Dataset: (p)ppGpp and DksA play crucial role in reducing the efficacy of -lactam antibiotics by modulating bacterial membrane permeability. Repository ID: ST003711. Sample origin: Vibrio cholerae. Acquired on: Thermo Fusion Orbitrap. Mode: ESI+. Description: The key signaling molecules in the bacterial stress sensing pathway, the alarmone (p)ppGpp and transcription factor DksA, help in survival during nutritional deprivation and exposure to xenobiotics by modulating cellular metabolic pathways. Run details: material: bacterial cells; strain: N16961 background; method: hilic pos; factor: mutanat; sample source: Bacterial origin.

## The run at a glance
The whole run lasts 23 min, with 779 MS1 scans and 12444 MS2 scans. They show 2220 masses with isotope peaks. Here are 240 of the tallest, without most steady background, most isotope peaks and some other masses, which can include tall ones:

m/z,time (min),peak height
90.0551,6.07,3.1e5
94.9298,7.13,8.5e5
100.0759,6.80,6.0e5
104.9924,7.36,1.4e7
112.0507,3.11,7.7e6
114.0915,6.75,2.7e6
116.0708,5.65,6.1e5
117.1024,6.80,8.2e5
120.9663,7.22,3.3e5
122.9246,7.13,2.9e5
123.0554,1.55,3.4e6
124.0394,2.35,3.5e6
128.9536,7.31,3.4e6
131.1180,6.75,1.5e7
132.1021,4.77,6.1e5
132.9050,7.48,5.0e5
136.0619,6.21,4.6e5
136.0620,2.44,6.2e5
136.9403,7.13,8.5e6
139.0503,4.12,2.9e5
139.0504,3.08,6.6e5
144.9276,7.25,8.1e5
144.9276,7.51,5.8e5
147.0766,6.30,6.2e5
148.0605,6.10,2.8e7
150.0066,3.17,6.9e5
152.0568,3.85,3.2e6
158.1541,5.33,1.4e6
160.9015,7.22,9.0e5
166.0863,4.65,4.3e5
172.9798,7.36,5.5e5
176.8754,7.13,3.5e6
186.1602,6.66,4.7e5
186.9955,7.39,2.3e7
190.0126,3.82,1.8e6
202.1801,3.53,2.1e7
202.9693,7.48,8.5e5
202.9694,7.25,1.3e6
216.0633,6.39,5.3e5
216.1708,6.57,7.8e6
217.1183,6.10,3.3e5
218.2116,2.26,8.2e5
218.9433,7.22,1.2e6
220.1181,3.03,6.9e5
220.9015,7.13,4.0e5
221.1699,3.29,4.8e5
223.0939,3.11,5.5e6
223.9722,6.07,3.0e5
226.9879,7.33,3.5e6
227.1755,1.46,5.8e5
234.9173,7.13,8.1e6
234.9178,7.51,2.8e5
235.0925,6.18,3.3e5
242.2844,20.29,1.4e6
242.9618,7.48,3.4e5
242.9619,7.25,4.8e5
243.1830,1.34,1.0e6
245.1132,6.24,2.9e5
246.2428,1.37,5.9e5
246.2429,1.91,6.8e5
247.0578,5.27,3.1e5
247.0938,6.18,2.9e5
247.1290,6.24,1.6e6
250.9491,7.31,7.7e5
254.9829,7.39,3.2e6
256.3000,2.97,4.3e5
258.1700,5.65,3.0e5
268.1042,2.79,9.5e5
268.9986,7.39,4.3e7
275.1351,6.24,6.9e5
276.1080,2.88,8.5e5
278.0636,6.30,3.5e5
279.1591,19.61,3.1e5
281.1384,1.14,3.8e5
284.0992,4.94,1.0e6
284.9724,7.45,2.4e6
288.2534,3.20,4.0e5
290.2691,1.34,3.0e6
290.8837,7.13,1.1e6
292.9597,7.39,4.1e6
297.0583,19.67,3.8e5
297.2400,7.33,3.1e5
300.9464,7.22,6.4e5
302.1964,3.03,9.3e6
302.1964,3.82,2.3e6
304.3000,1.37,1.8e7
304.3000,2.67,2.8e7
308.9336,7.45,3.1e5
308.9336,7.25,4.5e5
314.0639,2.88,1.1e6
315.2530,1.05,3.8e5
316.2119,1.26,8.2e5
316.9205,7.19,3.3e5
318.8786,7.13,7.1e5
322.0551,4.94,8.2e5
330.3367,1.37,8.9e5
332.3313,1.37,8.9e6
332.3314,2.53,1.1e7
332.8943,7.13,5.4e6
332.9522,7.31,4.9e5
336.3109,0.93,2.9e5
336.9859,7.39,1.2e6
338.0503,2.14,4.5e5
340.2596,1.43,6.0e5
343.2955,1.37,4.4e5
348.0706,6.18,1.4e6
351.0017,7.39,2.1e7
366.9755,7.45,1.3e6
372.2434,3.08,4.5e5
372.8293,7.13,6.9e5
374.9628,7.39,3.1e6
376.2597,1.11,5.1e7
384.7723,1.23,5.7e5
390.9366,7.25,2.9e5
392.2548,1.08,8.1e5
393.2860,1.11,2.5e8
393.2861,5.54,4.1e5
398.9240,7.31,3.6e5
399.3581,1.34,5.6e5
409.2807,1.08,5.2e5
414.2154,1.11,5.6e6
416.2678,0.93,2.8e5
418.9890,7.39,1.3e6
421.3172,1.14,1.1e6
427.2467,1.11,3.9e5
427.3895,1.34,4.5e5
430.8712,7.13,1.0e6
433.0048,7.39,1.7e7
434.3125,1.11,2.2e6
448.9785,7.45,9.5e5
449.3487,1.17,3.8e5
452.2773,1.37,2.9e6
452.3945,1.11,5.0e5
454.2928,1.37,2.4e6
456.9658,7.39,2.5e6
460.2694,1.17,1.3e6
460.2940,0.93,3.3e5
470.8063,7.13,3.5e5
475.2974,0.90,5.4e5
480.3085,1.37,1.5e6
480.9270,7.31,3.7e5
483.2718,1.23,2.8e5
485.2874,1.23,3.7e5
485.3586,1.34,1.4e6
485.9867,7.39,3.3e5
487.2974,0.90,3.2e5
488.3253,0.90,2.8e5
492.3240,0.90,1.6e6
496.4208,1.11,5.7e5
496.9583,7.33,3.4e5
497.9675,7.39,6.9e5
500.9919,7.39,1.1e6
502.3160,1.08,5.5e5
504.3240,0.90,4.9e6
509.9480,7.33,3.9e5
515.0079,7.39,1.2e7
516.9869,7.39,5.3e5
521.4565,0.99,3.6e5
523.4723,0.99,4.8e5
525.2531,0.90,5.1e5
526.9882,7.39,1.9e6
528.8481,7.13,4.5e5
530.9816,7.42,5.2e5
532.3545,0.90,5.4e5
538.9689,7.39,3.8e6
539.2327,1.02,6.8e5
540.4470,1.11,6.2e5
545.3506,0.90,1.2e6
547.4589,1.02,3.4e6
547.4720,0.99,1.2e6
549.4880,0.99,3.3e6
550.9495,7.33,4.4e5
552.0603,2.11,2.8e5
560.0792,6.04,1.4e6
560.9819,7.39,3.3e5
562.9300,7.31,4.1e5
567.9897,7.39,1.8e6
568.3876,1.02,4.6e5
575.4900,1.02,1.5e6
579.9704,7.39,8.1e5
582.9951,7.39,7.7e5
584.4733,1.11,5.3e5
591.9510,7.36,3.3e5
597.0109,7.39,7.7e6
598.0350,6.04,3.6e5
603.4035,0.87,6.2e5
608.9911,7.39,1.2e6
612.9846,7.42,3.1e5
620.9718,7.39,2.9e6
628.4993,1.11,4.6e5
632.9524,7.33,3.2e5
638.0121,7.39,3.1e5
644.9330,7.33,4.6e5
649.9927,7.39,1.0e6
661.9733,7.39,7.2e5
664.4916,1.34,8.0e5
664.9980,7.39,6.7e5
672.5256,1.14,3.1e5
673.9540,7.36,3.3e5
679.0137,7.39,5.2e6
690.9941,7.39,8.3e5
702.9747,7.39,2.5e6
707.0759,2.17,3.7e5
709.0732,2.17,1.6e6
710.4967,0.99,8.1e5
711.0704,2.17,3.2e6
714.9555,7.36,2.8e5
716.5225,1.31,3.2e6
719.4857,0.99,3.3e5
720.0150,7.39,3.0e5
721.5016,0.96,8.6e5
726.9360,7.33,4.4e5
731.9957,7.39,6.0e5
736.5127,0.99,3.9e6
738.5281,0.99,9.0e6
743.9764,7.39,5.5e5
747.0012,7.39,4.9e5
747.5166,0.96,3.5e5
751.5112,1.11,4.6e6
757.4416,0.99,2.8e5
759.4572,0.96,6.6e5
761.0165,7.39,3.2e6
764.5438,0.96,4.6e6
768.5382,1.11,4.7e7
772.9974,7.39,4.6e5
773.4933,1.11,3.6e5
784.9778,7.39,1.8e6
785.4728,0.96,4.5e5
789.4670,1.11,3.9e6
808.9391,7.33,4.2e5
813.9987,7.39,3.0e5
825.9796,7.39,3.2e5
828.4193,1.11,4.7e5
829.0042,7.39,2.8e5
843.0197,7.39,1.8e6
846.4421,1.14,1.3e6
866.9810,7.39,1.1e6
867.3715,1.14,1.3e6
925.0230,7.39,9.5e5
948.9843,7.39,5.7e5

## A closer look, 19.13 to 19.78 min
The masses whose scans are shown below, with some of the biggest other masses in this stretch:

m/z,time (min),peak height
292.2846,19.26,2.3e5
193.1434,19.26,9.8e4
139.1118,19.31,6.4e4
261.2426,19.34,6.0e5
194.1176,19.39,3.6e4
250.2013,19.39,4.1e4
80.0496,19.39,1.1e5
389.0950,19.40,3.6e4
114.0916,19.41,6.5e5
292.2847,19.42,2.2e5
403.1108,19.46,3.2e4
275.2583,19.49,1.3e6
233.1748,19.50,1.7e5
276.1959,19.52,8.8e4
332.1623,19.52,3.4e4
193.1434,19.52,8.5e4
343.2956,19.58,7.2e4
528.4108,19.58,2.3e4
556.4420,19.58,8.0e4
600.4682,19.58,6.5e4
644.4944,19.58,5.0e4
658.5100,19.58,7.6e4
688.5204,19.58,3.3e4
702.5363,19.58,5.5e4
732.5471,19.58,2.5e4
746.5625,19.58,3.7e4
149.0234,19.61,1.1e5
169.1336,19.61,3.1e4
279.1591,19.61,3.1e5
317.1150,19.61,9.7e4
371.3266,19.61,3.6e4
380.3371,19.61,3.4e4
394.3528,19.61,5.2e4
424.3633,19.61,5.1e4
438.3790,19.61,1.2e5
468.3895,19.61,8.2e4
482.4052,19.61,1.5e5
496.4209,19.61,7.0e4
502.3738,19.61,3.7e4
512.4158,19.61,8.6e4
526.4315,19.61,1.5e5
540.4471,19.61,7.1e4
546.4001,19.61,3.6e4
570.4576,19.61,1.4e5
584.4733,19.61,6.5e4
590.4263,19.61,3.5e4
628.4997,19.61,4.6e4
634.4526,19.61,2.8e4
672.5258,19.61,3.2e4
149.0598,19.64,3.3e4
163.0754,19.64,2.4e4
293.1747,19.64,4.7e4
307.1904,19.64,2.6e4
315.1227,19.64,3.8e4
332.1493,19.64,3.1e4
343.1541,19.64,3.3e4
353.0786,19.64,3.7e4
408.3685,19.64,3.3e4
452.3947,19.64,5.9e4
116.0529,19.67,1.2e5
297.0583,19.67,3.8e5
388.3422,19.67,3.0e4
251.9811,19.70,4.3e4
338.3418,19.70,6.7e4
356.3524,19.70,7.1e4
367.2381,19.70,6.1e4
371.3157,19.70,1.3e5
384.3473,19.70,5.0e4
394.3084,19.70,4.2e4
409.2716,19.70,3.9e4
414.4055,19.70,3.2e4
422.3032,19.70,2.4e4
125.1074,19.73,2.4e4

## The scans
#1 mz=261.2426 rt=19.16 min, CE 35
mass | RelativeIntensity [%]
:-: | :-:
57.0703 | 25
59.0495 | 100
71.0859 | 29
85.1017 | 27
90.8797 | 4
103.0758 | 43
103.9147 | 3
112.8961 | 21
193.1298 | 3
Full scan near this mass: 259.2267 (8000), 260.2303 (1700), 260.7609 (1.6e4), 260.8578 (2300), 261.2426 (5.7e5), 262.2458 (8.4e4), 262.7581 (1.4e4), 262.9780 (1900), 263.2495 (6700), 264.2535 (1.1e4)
C15H33O3+; most likely C15H32O3 as [M+H]+. No structure assigned. Class: Organooxygen compounds.
Fragment ions:
m/z 57.0703 C4H9+
m/z 59.0495 C3H7O+
m/z 71.0859 C5H11+ (loss of C10H22O3)
m/z 85.1017 C6H13+ (loss of C9H20O3)
m/z 103.0758 C5H11O2+ (loss of C10H22O)
Structure candidates for C15H32O3 [M+H]+, most likely first:
1-[2-(2-methoxyethoxy)ethoxy]decane, CCCCCCCCCCOCCOCCOC: 0.45
other: 0.55

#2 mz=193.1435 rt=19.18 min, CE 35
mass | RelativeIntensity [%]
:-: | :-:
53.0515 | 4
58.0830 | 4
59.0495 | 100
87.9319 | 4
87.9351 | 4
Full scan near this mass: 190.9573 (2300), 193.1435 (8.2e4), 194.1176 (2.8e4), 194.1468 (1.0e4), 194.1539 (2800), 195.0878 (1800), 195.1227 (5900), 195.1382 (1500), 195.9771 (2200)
Composition C9H21O4+; not identified further.
Fragment ions:
m/z 59.0495 C3H7O+ (loss of C6H14O3)

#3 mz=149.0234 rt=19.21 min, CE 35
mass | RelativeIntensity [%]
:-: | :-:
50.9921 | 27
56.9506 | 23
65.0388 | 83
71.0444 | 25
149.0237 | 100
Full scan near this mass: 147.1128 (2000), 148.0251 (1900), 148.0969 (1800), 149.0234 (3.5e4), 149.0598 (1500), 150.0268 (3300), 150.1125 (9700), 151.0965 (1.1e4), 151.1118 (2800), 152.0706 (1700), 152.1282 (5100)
Composition C8H5O3+; not identified further.
Fragment ions:
m/z 65.0388 C5H5+ (loss of C3O3)
m/z 149.0237 C8H5O3+ precursor

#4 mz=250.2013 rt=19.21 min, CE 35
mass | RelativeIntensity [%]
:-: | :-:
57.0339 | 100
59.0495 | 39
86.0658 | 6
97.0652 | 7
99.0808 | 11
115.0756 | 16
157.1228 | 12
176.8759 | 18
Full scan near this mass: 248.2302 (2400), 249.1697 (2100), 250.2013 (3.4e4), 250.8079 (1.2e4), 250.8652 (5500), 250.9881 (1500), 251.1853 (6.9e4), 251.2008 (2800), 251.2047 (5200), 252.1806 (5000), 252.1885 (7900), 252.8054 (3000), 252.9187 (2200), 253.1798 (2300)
Tentative composition C12H28NO4+.
Fragment ions:
m/z 57.0339 C3H5O+
m/z 59.0495 C3H7O+ (loss of C9H21NO3)
m/z 97.0652 C6H9O+
m/z 99.0808 C6H11O+
m/z 115.0756 C6H11O2+
m/z 157.1228 C9H17O2+

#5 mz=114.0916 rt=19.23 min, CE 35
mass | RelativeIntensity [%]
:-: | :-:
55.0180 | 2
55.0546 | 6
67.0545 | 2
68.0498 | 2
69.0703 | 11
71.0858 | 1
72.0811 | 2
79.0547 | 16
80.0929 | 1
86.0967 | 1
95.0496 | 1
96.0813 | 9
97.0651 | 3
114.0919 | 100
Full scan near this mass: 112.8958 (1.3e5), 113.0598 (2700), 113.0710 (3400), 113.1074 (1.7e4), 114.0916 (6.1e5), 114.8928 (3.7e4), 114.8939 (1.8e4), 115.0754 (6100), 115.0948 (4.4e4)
Composition C6H12NO+; not identified further.
Fragment ions:
m/z 55.0180 C3H3O+ (loss of C3H9N)
m/z 55.0546 C4H7+ (loss of C2H5NO)
m/z 67.0545 C5H7+ (loss of CH5NO)
m/z 68.0498 C4H6N+ (loss of C2H6O)
m/z 69.0703 C5H9+ (loss of CH3NO)
m/z 71.0858 C5H11+ (loss of HNCO)
m/z 72.0811 C4H10N+ (loss of C2H2O)
m/z 79.0547 C6H7+ (loss of H2O + NH3)
m/z 86.0967 C5H12N+ (loss of CO)
m/z 96.0813 C6H10N+ (loss of H2O)
m/z 97.0651 C6H9O+ (loss of NH3)
m/z 114.0919 C6H12NO+ precursor

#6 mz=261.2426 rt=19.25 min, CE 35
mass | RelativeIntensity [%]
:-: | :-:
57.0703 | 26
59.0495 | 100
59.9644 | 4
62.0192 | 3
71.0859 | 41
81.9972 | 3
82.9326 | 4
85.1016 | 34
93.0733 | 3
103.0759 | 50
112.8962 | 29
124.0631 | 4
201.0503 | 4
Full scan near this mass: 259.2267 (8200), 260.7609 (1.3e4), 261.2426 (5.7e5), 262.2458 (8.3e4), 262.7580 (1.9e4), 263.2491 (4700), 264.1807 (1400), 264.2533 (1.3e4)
C15H33O3+; most likely C15H32O3 as [M+H]+. No structure assigned. Class: Organooxygen compounds.
Fragment ions:
m/z 57.0703 C4H9+
m/z 59.0495 C3H7O+
m/z 71.0859 C5H11+ (loss of C10H22O3)
m/z 85.1016 C6H13+ (loss of C9H20O3)
m/z 103.0759 C5H11O2+ (loss of C10H22O)
Structure candidates for C15H32O3 [M+H]+, most likely first:
1-[2-(2-methoxyethoxy)ethoxy]decane, CCCCCCCCCCOCCOCCOC: 0.45
other: 0.55

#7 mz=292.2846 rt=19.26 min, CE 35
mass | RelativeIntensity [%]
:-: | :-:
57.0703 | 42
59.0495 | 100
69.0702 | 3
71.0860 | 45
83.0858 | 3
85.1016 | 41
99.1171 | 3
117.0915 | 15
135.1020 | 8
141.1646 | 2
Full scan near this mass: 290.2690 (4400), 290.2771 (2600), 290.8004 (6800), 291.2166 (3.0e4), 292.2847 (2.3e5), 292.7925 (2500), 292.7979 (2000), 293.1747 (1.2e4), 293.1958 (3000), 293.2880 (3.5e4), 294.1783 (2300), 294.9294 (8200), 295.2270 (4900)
C16H38NO3+; most likely C16H34O3 as [M+NH4]+. No structure assigned.
Fragment ions:
m/z 57.0703 C4H9+
m/z 59.0495 C3H7O+
m/z 71.0860 C5H11+
m/z 85.1016 C6H13+
m/z 117.0915 C6H13O2+
m/z 135.1020 C6H15O3+ (loss of C10H23N)

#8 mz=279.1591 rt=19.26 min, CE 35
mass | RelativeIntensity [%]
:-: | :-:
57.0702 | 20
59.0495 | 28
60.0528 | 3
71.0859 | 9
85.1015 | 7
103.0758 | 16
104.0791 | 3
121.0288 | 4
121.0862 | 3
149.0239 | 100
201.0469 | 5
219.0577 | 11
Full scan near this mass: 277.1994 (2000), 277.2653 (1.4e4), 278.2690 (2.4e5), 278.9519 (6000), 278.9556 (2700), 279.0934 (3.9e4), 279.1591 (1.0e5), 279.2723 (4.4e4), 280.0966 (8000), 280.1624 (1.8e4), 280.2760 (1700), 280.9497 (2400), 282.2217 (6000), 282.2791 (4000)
Formula only (level 4): C16H22O4, [M+H]+.
Fragment ions:
m/z 57.0702 C4H9+
m/z 59.0495 C3H7O+
m/z 71.0859 C5H11+
m/z 85.1015 C6H13+ (loss of C10H10O4)
m/z 103.0758 C5H11O2+ (loss of C11H12O2)
m/z 149.0239 C8H5O3+ (loss of C8H18O)

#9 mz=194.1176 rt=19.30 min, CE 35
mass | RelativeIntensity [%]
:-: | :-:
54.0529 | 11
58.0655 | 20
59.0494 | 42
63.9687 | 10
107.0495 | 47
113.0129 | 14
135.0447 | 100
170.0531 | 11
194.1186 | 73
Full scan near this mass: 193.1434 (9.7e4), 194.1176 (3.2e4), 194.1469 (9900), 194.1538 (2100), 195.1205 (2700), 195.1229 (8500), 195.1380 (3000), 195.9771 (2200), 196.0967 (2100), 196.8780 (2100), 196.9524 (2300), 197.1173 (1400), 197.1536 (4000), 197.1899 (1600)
Composition C11H16NO2+; not identified further.
Fragment ions:
m/z 58.0655 C3H8N+ (loss of C8H8O2)
m/z 59.0494 C3H7O+ (loss of C8H9NO)
m/z 107.0495 C7H7O+ (loss of C4H9NO)
m/z 135.0447 C8H7O2+ (loss of C3H9N)
m/z 194.1186 C11H16NO2+ precursor

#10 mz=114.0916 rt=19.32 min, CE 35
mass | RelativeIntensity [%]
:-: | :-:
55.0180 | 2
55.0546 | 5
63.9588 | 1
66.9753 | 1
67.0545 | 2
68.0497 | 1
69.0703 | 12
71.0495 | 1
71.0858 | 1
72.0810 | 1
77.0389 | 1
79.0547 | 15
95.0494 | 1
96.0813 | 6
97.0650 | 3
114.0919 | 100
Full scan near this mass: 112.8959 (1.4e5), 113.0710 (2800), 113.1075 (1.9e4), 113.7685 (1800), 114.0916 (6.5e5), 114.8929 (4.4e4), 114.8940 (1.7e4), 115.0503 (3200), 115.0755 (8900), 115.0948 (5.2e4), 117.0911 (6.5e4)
Composition C6H12NO+; not identified further.
Fragment ions:
m/z 55.0180 C3H3O+ (loss of C3H9N)
m/z 55.0546 C4H7+ (loss of C2H5NO)
m/z 67.0545 C5H7+ (loss of CH5NO)
m/z 68.0497 C4H6N+ (loss of C2H6O)
m/z 69.0703 C5H9+ (loss of CH3NO)
m/z 71.0495 C4H7O+ (loss of C2H5N)
m/z 71.0858 C5H11+ (loss of HNCO)
m/z 72.0810 C4H10N+ (loss of C2H2O)
m/z 79.0547 C6H7+ (loss of H2O + NH3)
m/z 96.0813 C6H10N+ (loss of H2O)
m/z 97.0650 C6H9O+ (loss of NH3)
m/z 114.0919 C6H12NO+ precursor

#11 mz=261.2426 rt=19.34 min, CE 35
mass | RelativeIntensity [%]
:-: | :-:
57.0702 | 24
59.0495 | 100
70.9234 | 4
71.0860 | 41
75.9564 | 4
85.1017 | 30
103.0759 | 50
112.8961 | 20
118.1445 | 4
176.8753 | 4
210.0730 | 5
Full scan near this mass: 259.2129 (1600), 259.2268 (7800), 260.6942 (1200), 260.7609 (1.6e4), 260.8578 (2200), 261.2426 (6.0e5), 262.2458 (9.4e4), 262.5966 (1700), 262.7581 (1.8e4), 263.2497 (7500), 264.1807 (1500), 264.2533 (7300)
C15H33O3+; most likely C15H32O3 as [M+H]+. No structure assigned. Class: Organooxygen compounds.
Fragment ions:
m/z 57.0702 C4H9+
m/z 59.0495 C3H7O+
m/z 71.0860 C5H11+ (loss of C10H22O3)
m/z 85.1017 C6H13+ (loss of C9H20O3)
m/z 103.0759 C5H11O2+ (loss of C10H22O)
Structure candidates for C15H32O3 [M+H]+, most likely first:
1-[2-(2-methoxyethoxy)ethoxy]decane, CCCCCCCCCCOCCOCCOC: 0.45
other: 0.55

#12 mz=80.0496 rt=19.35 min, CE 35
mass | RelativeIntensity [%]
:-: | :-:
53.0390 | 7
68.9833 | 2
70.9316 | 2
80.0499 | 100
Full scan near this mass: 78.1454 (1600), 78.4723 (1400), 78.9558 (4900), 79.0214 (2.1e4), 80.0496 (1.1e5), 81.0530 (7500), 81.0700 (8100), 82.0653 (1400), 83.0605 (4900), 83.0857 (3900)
Composition C5H6N+; not identified further.
Fragment ions:
m/z 53.0390 C4H5+ (loss of HCN)
m/z 80.0499 C5H6N+ precursor

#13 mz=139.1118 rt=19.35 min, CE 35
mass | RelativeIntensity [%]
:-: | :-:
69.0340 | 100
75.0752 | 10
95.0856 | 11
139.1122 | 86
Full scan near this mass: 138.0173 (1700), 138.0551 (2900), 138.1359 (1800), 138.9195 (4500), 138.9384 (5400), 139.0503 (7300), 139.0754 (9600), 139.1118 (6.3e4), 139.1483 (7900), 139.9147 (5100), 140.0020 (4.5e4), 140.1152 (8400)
Composition C9H15O+; not identified further.
Fragment ions:
m/z 69.0340 C4H5O+ (loss of C5H10)
m/z 95.0856 C7H11+ (loss of C2H4O)
m/z 139.1122 C9H15O+ precursor

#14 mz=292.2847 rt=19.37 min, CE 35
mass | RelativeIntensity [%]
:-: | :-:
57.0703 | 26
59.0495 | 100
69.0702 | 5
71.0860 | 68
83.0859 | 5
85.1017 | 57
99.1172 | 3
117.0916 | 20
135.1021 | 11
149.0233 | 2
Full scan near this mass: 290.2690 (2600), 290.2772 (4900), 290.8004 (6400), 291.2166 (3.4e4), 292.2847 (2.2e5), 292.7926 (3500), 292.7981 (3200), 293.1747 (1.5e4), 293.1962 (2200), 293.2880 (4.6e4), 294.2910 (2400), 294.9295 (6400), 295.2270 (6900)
C16H38NO3+; most likely C16H34O3 as [M+NH4]+. No structure assigned.
Fragment ions:
m/z 57.0703 C4H9+
m/z 59.0495 C3H7O+
m/z 69.0702 C5H9+
m/z 71.0860 C5H11+
m/z 83.0859 C6H11+
m/z 85.1017 C6H13+
m/z 117.0916 C6H13O2+
m/z 135.1021 C6H15O3+ (loss of C10H23N)

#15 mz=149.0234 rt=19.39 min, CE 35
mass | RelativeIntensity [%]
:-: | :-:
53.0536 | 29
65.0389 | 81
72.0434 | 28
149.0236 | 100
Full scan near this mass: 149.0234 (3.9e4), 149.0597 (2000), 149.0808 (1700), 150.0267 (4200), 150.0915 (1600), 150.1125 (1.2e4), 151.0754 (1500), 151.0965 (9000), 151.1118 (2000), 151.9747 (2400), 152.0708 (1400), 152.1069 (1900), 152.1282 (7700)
Composition C8H5O3+; not identified further.
Fragment ions:
m/z 65.0389 C5H5+ (loss of C3O3)
m/z 149.0236 C8H5O3+ precursor

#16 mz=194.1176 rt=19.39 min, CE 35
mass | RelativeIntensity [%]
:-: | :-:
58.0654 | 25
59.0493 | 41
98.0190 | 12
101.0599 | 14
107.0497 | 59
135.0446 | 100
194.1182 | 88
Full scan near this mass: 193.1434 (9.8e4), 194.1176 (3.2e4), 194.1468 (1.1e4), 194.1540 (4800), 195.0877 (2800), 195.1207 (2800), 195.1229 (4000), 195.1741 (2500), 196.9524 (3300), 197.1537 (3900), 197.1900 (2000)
Composition C11H16NO2+; not identified further.
Fragment ions:
m/z 58.0654 C3H8N+ (loss of C8H8O2)
m/z 59.0493 C3H7O+ (loss of C8H9NO)
m/z 101.0599 C5H9O2+ (loss of C6H7N)
m/z 107.0497 C7H7O+ (loss of C4H9NO)
m/z 135.0446 C8H7O2+ (loss of C3H9N)
m/z 194.1182 C11H16NO2+ precursor

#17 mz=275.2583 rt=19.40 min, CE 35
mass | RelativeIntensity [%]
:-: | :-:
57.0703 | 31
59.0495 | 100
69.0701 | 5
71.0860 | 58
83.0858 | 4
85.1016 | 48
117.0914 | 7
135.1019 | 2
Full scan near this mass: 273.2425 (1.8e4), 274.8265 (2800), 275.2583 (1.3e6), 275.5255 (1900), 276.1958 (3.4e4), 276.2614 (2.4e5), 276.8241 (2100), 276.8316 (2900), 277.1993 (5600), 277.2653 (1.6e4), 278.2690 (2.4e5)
C16H35O3+; most likely C16H34O3 as [M+H]+. No structure assigned.
Fragment ions:
m/z 57.0703 C4H9+
m/z 59.0495 C3H7O+
m/z 69.0701 C5H9+
m/z 71.0860 C5H11+
m/z 85.1016 C6H13+ (loss of C10H22O3)
m/z 117.0914 C6H13O2+ (loss of C10H22O)
Structure candidates for C16H34O3 [M+H]+, most likely first:
1-(1-decoxypropan-2-yloxy)propan-2-ol, CCCCCCCCCCOCC(C)OCC(C)O: 0.11
CC(C)CCCC(C)CCOCC(C)OCC(C)O (in silico): 0.08
other: 0.81

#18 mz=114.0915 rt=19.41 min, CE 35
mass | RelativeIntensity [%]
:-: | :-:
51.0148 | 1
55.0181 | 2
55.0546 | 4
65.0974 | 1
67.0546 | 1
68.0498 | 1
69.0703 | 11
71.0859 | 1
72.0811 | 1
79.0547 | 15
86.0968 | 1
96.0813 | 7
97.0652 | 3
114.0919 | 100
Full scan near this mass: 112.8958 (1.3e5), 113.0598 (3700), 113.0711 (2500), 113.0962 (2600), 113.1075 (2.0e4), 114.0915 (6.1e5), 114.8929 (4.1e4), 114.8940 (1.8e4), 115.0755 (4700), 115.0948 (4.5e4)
Composition C6H12NO+; not identified further.
Fragment ions:
m/z 55.0181 C3H3O+ (loss of C3H9N)
m/z 55.0546 C4H7+ (loss of C2H5NO)
m/z 67.0546 C5H7+ (loss of CH5NO)
m/z 68.0498 C4H6N+ (loss of C2H6O)
m/z 69.0703 C5H9+ (loss of CH3NO)
m/z 71.0859 C5H11+ (loss of HNCO)
m/z 72.0811 C4H10N+ (loss of C2H2O)
m/z 79.0547 C6H7+ (loss of H2O + NH3)
m/z 86.0968 C5H12N+ (loss of CO)
m/z 96.0813 C6H10N+ (loss of H2O)
m/z 97.0652 C6H9O+ (loss of NH3)
m/z 114.0919 C6H12NO+ precursor

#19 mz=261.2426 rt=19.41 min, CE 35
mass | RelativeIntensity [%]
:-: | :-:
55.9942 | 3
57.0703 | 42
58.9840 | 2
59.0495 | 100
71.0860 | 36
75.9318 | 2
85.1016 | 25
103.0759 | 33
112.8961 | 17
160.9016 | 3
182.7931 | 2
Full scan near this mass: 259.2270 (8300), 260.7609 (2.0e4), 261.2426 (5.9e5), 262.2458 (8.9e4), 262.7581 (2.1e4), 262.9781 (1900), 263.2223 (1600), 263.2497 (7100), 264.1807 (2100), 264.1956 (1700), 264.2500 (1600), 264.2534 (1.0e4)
C15H33O3+; most likely C15H32O3 as [M+H]+. No structure assigned. Class: Organooxygen compounds.
Fragment ions:
m/z 57.0703 C4H9+
m/z 59.0495 C3H7O+
m/z 71.0860 C5H11+ (loss of C10H22O3)
m/z 85.1016 C6H13+ (loss of C9H20O3)
m/z 103.0759 C5H11O2+ (loss of C10H22O)
Structure candidates for C15H32O3 [M+H]+, most likely first:
1-[2-(2-methoxyethoxy)ethoxy]decane, CCCCCCCCCCOCCOCCOC: 0.45
other: 0.55

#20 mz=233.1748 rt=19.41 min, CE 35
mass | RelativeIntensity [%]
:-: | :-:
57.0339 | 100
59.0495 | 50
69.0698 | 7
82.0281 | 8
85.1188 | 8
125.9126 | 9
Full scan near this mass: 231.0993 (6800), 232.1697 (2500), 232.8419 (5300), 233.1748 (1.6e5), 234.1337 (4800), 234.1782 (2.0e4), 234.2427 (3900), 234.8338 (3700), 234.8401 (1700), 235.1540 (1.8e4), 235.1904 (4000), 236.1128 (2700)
Composition C12H25O4+; not identified further.
Fragment ions:
m/z 57.0339 C3H5O+ (loss of C9H20O3)
m/z 59.0495 C3H7O+ (loss of C9H18O3)
m/z 69.0698 C5H9+ (loss of C7H16O4)
Structure candidates, most likely first:
C=CCOCC(C)OCC(C)OCC(C)O as [M+H]+: 0.15
Tetrapropylene glycol, CC(O)COC(C)COC(C)COC(C)CO as [M+H-H2O]+: 0.05
other: 0.80

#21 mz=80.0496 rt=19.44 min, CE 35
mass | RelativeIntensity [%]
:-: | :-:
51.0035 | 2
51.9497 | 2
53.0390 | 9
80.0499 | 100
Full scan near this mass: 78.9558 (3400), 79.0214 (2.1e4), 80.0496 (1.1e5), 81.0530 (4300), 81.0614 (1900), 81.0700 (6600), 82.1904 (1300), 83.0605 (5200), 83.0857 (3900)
Composition C5H6N+; not identified further.
Fragment ions:
m/z 53.0390 C4H5+ (loss of HCN)
m/z 80.0499 C5H6N+ precursor

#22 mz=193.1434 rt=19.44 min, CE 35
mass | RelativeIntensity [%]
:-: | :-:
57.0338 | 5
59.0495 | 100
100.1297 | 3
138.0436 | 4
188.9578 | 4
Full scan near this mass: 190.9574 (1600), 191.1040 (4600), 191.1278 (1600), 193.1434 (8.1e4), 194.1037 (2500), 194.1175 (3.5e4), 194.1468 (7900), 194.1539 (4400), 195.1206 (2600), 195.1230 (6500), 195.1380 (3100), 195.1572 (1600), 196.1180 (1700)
Composition C9H21O4+; not identified further.
Fragment ions:
m/z 57.0338 C3H5O+
m/z 59.0495 C3H7O+ (loss of C6H14O3)

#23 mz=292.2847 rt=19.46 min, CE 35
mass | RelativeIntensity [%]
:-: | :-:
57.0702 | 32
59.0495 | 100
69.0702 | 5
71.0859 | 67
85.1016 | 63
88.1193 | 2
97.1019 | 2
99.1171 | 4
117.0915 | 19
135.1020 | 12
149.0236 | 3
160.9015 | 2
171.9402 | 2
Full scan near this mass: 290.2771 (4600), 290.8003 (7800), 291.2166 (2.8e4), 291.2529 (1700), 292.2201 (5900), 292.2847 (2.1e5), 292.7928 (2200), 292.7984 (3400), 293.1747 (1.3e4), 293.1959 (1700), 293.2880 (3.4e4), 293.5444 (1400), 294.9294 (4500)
C16H38NO3+; most likely C16H34O3 as [M+NH4]+. No structure assigned.
Fragment ions:
m/z 57.0702 C4H9+
m/z 59.0495 C3H7O+
m/z 69.0702 C5H9+
m/z 71.0859 C5H11+
m/z 85.1016 C6H13+
m/z 99.1171 C7H15+
m/z 117.0915 C6H13O2+
m/z 135.1020 C6H15O3+ (loss of C10H23N)

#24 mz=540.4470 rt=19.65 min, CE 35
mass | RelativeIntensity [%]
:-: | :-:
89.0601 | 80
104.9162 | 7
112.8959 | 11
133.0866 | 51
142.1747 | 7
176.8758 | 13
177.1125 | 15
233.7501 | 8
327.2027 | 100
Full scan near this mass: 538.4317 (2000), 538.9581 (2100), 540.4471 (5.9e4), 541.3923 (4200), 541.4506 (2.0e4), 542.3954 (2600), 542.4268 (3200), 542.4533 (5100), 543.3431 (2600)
C28H62NO8+; most likely C28H58O8 as [M+NH4]+. No structure assigned. Class: Organooxygen compounds.
Fragment ions:
m/z 327.2027 C14H31O8+
Structure candidates for C28H58O8 [M+NH4]+, most likely first:
CCCCCCCCCCCCCCOCCOCCOCCOCCOCCOCCOCCO: 0.59
other: 0.41

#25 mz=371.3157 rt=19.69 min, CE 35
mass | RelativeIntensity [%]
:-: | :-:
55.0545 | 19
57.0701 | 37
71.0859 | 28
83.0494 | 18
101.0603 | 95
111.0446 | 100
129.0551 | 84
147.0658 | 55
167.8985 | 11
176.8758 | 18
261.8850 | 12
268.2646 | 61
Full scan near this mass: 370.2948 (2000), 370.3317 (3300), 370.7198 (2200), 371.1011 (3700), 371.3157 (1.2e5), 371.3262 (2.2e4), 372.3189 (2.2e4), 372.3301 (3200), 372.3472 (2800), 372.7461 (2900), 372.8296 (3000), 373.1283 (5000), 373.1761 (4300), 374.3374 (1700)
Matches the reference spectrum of Di(2-ethylhexyl) adipate. Formula C22H42O4, ion [M+H]+, structure O=C(CCCCC(=O)OCC(CC)CCCC)OCC(CC)CCCC. (Lipids and lipid-like molecules > Fatty Acyls).
Fragment ions:
m/z 55.0545 C4H7+
m/z 57.0701 C4H9+ (piece *CCCC)
m/z 71.0859 C5H11+
m/z 83.0494 C5H7O+
m/z 101.0603 C5H9O2+
m/z 111.0446 C6H7O2+
m/z 129.0551 C6H9O3+
m/z 147.0658 C6H11O4+

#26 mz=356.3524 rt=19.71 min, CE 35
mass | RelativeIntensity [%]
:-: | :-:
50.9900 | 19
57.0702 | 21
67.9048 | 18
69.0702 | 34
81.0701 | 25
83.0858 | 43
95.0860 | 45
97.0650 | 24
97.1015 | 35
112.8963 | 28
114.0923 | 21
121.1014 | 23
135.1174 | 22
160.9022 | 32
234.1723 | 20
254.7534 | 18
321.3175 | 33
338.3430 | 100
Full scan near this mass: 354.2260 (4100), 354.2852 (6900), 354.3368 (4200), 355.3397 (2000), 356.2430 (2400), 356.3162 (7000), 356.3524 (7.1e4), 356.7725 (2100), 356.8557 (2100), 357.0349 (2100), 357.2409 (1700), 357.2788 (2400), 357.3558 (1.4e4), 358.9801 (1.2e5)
Composition C22H46NO2+; not identified further.
Fragment ions:
m/z 57.0702 C4H9+
m/z 69.0702 C5H9+
m/z 81.0701 C6H9+
m/z 83.0858 C6H11+
m/z 95.0860 C7H11+
m/z 97.0650 C6H9O+
m/z 97.1015 C7H13+
m/z 121.1014 C9H13+
m/z 135.1174 C10H15+
m/z 321.3175 C22H41O+ (loss of H2O + NH3)
m/z 338.3430 C22H44NO+ (loss of H2O)

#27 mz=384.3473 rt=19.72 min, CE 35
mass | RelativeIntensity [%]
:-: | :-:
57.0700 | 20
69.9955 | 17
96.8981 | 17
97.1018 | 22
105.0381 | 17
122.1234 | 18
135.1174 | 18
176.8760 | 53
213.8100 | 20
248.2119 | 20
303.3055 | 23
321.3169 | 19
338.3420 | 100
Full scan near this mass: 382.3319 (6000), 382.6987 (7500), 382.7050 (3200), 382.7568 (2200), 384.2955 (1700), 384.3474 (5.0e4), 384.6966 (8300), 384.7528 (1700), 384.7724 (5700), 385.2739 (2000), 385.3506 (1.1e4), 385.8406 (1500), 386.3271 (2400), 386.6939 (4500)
Composition C23H46NO3+; not identified further.
Fragment ions:
m/z 57.0700 C4H9+
m/z 97.1018 C7H13+
m/z 135.1174 C10H15+
m/z 303.3055 C22H39+
m/z 321.3169 C22H41O+ (loss of CH5NO2)
m/z 338.3420 C22H44NO+ (loss of CH2O2)

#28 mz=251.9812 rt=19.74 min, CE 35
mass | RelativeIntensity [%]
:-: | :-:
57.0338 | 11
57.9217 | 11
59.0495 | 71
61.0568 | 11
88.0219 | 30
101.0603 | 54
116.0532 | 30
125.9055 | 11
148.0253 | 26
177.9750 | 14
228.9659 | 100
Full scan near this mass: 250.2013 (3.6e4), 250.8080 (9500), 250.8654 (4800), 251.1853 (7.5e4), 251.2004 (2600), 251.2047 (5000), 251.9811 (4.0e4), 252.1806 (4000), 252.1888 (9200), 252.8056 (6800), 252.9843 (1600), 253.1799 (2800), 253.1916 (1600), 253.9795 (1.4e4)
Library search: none. No confident formula.

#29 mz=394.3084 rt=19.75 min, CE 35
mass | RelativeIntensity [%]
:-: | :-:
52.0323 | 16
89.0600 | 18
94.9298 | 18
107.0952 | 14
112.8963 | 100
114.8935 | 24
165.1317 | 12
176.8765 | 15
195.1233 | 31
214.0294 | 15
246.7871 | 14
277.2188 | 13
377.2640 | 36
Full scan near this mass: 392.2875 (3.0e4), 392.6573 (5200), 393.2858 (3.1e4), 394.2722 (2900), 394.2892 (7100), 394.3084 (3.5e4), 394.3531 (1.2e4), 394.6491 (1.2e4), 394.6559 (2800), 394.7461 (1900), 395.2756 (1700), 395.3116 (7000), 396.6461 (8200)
Composition C22H45KNO2+; not identified further. This ion alone may not settle the call. Some main peaks are unassigned, so the spectrum may be mixed. The spectrum may be mixed.

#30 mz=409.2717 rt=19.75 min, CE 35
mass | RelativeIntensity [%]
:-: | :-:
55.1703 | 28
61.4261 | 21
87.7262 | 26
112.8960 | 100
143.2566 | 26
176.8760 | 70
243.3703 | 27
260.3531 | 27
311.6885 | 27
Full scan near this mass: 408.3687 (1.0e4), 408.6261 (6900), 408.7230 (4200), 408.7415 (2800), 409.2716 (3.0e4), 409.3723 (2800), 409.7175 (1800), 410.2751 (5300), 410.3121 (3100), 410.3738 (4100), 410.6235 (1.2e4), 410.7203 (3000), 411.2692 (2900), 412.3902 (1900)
Appears at about the same time as scan 25, and together they fit one molecule, C22H42O4, as [M+H]+ there and [M+K]+ here. That would make the ion C22H42KO4+.

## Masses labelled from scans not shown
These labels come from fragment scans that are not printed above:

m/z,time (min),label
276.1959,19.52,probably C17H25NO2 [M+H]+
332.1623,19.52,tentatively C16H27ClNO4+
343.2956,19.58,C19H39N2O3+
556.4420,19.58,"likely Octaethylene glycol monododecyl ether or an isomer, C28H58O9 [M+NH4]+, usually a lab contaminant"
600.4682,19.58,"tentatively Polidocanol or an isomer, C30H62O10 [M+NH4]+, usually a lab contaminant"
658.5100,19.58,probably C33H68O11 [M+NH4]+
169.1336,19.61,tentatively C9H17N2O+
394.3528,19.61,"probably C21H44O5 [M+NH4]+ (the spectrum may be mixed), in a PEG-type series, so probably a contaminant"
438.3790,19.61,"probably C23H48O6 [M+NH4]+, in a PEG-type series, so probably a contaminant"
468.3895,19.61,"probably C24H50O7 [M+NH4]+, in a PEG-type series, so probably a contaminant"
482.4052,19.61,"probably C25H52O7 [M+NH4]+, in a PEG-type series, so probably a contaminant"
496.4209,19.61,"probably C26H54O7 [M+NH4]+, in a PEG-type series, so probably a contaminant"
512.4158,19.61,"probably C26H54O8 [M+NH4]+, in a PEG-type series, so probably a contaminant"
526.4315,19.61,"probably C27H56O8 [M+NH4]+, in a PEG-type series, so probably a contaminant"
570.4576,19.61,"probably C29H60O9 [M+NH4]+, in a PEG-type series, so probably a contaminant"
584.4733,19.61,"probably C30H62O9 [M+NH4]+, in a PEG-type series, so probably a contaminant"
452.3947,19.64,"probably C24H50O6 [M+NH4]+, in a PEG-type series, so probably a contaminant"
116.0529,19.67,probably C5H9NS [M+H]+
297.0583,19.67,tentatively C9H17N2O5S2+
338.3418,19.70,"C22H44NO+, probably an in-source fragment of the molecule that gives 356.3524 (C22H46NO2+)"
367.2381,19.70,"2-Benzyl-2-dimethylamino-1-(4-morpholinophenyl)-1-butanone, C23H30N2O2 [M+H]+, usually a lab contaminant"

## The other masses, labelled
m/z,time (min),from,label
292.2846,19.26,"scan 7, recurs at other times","probably C16H34O3 [M+NH4]+ (perhaps background, or a peak's tail)"
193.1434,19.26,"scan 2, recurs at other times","C9H21O4+ (perhaps background, or a peak's tail)"
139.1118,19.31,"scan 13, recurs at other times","C9H15O+ (perhaps background, or a peak's tail)"
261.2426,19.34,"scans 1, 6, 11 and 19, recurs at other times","probably C15H32O3 [M+H]+ (perhaps background, or a peak's tail)"
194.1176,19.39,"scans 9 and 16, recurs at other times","C11H16NO2+ (perhaps background, or a peak's tail)"
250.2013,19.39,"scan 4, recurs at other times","tentatively C12H28NO4+ (perhaps background, or a peak's tail)"
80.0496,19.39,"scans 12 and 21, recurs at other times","C5H6N+ (perhaps background, or a peak's tail)"
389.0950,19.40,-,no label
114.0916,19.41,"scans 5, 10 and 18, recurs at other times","C6H12NO+ (perhaps background, or a peak's tail)"
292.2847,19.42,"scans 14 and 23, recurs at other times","probably C16H34O3 [M+NH4]+ (perhaps background, or a peak's tail)"
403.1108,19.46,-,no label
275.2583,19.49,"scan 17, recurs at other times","probably C16H34O3 [M+H]+ (perhaps background, or a peak's tail)"
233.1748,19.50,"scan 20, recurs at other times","C12H25O4+ (perhaps background, or a peak's tail)"
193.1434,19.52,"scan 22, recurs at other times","C9H21O4+ (perhaps background, or a peak's tail)"
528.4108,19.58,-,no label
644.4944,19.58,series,"probably a PEG-type polymer or detergent, in a series with steps of C2H4O"
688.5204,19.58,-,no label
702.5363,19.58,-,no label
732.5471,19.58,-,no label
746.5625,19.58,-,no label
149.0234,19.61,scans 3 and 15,C8H5O3+
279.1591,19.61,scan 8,probably C16H22O4 [M+H]+
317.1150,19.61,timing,probably [M+K]+ of the molecule that gives 279.1591 (C16H22O4)
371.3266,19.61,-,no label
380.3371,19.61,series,"probably a PEG-type polymer or detergent, in a series with steps of C2H4O"
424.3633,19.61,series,"probably a PEG-type polymer or detergent, in a series with steps of C2H4O"
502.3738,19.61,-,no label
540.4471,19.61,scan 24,"probably C28H58O8 [M+NH4]+, in a PEG-type series, so probably a contaminant"
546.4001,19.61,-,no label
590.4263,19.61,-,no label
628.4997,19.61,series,"probably a PEG-type polymer or detergent, in a series with steps of C2H4O"
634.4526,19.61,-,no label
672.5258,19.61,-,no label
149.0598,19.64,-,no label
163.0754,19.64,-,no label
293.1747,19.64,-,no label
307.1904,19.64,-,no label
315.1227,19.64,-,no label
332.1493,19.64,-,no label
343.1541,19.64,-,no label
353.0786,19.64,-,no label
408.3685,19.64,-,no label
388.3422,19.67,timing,"probably [M+NH4]+ of the molecule that gives 371.3157 (putatively Di(2-ethylhexyl) adipate), usually a lab contaminant"
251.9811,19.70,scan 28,no label
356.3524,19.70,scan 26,C22H46NO2+
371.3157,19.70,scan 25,"putatively Di(2-ethylhexyl) adipate, C22H42O4 [M+H]+, usually a lab contaminant"
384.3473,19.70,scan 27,C23H46NO3+
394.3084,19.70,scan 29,probably C22H45KNO2+ (the spectrum may be mixed)
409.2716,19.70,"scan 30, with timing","probably [M+K]+ of the molecule that gives 371.3157 (putatively Di(2-ethylhexyl) adipate), usually a lab contaminant"
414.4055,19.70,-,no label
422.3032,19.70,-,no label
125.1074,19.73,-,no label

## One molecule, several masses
- At 19.61 min, 2 masses probably come from one molecule, C16H22O4: 279.1591 [M+H]+ and 317.1150 [M+K]+.
- At 19.70 min, 3 masses probably come from one molecule, putatively Di(2-ethylhexyl) adipate (C22H42O4), usually a lab contaminant: 371.3157 [M+H]+, 388.3422 [M+NH4]+ and 409.2716 [M+K]+.